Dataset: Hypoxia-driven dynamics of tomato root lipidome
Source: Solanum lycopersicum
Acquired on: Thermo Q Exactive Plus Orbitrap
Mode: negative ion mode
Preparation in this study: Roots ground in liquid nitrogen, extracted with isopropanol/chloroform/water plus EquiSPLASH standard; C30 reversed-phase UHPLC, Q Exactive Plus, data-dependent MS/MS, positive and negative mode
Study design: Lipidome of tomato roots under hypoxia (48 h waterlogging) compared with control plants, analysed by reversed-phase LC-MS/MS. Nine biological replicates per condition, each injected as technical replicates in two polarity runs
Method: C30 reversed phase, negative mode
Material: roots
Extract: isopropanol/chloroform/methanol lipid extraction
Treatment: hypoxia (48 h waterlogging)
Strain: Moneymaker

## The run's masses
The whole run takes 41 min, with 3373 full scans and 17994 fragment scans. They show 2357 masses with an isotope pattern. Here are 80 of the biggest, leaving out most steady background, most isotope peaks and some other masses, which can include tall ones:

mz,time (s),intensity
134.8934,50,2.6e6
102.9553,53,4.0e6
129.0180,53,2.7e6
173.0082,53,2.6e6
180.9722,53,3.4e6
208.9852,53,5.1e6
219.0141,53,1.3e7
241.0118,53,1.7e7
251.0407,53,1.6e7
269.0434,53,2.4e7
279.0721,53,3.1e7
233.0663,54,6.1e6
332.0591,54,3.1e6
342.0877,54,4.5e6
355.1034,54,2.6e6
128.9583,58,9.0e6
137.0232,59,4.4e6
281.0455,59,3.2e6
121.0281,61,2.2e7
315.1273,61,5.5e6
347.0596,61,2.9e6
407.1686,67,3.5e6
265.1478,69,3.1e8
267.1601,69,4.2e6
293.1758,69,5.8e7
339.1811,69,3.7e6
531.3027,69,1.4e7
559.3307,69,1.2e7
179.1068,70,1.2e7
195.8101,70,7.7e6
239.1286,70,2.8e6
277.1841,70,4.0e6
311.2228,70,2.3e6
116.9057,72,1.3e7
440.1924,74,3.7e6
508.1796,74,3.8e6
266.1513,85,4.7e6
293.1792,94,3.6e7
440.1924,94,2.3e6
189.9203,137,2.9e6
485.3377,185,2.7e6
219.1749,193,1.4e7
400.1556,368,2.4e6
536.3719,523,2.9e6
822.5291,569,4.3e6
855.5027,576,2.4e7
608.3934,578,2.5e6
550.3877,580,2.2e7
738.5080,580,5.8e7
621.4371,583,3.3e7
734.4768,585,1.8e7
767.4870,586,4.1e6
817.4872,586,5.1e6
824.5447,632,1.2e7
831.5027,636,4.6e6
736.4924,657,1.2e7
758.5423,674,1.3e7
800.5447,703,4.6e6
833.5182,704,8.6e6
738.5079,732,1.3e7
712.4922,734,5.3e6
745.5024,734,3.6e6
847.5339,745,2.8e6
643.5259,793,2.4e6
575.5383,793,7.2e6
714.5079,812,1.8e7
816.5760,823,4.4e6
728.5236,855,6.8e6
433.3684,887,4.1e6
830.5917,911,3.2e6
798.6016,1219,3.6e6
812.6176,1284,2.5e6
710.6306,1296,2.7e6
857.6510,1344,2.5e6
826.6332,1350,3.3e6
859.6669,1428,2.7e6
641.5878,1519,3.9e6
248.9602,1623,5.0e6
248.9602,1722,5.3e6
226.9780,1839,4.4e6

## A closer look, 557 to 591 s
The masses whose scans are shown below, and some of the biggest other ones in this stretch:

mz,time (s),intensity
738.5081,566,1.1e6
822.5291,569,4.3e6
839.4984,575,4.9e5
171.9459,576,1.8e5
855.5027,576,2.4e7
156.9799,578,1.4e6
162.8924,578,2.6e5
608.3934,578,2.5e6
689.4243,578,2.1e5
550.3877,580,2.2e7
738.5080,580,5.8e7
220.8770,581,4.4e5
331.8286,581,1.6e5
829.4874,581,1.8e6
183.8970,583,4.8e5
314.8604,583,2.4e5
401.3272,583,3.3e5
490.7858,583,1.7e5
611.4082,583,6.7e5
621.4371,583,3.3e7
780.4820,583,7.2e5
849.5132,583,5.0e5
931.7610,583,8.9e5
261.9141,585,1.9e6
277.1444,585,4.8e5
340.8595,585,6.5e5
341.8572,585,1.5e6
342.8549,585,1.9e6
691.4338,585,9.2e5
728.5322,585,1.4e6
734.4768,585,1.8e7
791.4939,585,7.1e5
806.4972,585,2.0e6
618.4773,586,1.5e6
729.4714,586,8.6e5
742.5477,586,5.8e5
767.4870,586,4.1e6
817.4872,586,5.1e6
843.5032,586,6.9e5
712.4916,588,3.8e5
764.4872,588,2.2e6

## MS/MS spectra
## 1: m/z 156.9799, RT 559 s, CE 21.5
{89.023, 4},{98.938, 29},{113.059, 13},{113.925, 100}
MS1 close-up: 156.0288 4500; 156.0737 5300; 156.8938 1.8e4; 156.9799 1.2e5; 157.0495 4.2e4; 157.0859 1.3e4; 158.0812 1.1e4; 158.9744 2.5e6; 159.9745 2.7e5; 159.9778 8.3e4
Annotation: Reads as inorganic or metal-containing ion. Confidence 0.80.

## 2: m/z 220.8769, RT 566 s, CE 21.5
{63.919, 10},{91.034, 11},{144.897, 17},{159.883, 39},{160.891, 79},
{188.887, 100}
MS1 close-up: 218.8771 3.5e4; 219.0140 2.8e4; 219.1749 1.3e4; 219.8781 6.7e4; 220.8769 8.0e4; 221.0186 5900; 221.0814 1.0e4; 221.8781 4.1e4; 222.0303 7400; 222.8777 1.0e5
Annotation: Reads as inorganic or metal-containing ion. Confidence 0.80.

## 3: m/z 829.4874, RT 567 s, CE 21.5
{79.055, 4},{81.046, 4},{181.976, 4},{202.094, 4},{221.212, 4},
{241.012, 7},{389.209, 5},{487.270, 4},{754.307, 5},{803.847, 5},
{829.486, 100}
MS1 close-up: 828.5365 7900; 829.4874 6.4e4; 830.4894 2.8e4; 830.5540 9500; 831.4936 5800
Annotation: Probably PI 34:4, C43H75O13P, as [M-H]-.

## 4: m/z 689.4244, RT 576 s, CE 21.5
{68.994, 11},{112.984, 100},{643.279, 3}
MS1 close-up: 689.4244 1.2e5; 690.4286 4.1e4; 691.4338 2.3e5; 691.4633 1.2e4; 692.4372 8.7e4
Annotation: Ion formula probably C37H62NaO10-. This ion alone may not settle the call.

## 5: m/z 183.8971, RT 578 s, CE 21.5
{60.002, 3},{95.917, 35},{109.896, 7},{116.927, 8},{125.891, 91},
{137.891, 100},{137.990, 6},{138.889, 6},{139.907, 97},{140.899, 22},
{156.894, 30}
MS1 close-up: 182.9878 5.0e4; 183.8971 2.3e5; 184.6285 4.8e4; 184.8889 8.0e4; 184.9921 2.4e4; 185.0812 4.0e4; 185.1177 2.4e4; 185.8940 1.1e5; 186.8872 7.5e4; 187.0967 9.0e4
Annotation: Reads as inorganic or metal-containing ion. Confidence 0.80.

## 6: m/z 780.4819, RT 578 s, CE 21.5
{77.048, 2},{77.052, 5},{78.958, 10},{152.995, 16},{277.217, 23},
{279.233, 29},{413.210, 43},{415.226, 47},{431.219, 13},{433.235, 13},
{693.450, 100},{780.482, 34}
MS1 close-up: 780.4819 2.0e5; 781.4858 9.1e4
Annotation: The fragments point to phosphatidylserine: PS 18:2_18:3, C42H72NO10P, [M-H]-. Chain lengths come from the fragments; sn-positions and double-bond positions are open.
Peak formulas, by exact mass: 152.995 = C3H6O5P-; 277.217 = C18H29O2-; 279.233 = C18H31O2-; 413.210 = C21H34O6P-; 415.226 = C21H36O6P-; 431.219 = C21H36O7P-; 433.235 = C21H38O7P-; 693.450 = C39H66O8P- loss of C3H5NO2; 780.482 = C42H71NO10P- (precursor)

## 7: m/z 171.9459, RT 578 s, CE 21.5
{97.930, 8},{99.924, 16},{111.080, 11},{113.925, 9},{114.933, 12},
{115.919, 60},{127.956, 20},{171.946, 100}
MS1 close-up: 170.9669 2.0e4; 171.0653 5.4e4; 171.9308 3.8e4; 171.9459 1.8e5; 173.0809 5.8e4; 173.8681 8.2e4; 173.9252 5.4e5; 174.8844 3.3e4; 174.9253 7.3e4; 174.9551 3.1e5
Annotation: Reads as inorganic or metal-containing ion. Confidence 0.80.

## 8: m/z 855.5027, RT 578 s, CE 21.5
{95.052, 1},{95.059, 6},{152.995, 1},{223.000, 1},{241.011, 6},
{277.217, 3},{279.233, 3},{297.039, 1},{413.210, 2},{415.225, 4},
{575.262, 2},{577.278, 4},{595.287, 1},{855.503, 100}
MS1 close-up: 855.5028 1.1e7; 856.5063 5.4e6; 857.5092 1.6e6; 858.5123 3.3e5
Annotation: The fragments point to phosphatidylinositol: PI 18:2_18:3, C45H77O13P, [M-H]-.
Peak formulas, by exact mass: 241.011 = C6H10O8P-; 277.217 = C18H29O2-; 279.233 = C18H31O2-; 413.210 = C21H34O6P-; 415.225 = C21H36O6P-; 575.262 = C27H44O11P-; 577.278 = C27H46O11P-; 595.287 = C27H48O12P-; 855.503 = C45H76O13P- (precursor)

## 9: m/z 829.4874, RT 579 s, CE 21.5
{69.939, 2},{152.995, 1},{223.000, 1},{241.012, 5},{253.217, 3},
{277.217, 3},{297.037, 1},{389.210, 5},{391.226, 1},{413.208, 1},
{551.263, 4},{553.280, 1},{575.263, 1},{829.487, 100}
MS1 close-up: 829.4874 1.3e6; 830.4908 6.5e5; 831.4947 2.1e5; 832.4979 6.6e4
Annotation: PI 16:1_18:3, C43H75O13P, [M-H]-; phosphatidylinositol by its class-specific fragments.
Peak formulas, by exact mass: 152.995 = C3H6O5P-; 223.000 = C6H8O7P-; 241.012 = C6H10O8P-; 253.217 = C16H29O2-; 277.217 = C18H29O2-; 297.037 = C9H14O9P-; 389.210 = C19H34O6P-; 391.226 = C19H36O6P-; 551.263 = C25H44O11P-; 575.263 = C27H44O11P-; 829.487 = C43H74O13P- (precursor)

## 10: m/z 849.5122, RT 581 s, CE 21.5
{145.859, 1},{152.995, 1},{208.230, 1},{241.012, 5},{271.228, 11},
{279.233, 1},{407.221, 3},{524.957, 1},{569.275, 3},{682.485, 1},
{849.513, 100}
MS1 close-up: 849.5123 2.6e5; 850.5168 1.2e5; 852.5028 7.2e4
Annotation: Ion C43H78O14P-, likely [M-H]- of C43H79O14P; structure open. Confidence 0.92. Class: Glycerophospholipids.
Peak formulas, by exact mass: 152.995 = C3H6O5P-; 241.012 = C6H10O8P-; 271.228 = C16H31O3-; 279.233 = C18H31O2-; 407.221 = C19H36O7P-; 849.513 = C43H78O14P- (precursor)

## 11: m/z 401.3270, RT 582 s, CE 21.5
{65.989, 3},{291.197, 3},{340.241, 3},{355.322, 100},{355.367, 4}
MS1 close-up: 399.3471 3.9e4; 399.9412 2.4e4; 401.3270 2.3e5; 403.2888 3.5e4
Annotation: The ion is C23H45O5-. Confidence 0.98.
Peak formulas, by exact mass: 355.322 = C22H43O3- loss of CH2O2

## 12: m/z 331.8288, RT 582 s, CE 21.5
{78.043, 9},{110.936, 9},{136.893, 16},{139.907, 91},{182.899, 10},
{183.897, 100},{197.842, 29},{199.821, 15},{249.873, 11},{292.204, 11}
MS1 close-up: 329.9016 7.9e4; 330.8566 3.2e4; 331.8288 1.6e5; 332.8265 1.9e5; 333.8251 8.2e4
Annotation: Reads as inorganic or metal-containing ion. Confidence 0.80.

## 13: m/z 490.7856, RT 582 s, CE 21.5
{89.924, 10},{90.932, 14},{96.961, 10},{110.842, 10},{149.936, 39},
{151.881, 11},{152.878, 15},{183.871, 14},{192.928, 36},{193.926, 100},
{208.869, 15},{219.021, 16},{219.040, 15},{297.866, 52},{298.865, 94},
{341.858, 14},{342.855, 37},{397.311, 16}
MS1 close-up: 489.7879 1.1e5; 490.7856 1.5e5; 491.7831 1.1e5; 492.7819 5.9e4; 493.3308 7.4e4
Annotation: Reads as inorganic or metal-containing ion. Confidence 0.80.

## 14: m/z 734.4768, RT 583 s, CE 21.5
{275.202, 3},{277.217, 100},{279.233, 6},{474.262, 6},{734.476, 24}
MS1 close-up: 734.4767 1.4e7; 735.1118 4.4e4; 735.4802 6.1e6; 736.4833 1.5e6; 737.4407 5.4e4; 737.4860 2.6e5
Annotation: phosphatidylethanolamine; PE 18:3_18:3; C41H70NO8P; [M-H]-. Chain lengths come from the fragments; sn-positions and double-bond positions are open.
Peak formulas, by exact mass: 277.217 = C18H29O2-; 279.233 = C18H31O2-; 474.262 = C23H41NO7P-; 734.476 = C41H69NO8P- (precursor)

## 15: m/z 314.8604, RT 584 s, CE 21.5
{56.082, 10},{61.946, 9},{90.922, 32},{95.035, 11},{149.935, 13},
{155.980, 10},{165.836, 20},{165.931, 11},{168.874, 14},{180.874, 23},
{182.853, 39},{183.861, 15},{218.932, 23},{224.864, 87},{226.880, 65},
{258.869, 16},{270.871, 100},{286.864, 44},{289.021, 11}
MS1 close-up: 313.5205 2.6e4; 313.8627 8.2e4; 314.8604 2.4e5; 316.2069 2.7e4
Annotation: Reads as inorganic or metal-containing ion. Confidence 0.80.

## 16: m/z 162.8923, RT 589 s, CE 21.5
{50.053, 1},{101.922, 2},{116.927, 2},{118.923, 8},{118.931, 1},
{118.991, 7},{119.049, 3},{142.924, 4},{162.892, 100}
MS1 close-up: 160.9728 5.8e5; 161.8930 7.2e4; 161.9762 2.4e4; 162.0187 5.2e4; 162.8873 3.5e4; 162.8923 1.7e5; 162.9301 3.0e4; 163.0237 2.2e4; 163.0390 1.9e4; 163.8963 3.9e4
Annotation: Reads as inorganic or metal-containing ion. A better scan would help confirm this. Confidence 0.78.

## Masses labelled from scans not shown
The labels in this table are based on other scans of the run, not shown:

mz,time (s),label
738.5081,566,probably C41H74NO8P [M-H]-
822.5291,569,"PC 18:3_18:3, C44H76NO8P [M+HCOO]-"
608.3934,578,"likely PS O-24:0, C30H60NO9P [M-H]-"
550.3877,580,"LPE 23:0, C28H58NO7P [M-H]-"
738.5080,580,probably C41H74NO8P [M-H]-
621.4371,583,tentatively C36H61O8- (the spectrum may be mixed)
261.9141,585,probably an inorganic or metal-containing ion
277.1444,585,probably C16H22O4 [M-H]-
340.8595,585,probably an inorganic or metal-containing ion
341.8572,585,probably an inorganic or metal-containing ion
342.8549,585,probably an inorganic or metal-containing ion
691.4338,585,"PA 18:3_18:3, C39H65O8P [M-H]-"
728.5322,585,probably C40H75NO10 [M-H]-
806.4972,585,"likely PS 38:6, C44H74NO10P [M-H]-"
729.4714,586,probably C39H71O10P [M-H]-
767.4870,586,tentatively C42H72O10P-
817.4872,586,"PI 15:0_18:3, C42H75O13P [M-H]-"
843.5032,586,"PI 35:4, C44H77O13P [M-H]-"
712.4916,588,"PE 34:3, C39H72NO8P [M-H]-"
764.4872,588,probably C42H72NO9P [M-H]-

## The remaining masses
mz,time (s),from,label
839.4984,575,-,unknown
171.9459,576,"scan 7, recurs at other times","probably an inorganic or metal-containing ion (perhaps background, or a peak's tail)"
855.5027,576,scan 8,"PI 18:2_18:3, C45H77O13P [M-H]-"
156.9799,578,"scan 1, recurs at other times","probably an inorganic or metal-containing ion (perhaps background, or a peak's tail)"
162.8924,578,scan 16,probably an inorganic or metal-containing ion
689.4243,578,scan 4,tentatively C37H62NaO10-
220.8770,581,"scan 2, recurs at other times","probably an inorganic or metal-containing ion (perhaps background, or a peak's tail)"
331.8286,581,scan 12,probably an inorganic or metal-containing ion
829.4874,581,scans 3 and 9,"likely PI 34:4, C43H75O13P [M-H]-"
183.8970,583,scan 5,probably an inorganic or metal-containing ion
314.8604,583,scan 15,probably an inorganic or metal-containing ion
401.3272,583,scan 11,C23H45O5-
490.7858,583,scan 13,probably an inorganic or metal-containing ion
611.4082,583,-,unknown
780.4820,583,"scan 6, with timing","PS 18:2_18:3, C42H72NO10P [M-H]-, though it may just be [M+HCOO]- of the molecule that gives 734.4768 (PE 18:3_18:3)"
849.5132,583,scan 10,probably C43H79O14P [M-H]-
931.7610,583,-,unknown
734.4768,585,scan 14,"PE 18:3_18:3, C41H70NO8P [M-H]-"
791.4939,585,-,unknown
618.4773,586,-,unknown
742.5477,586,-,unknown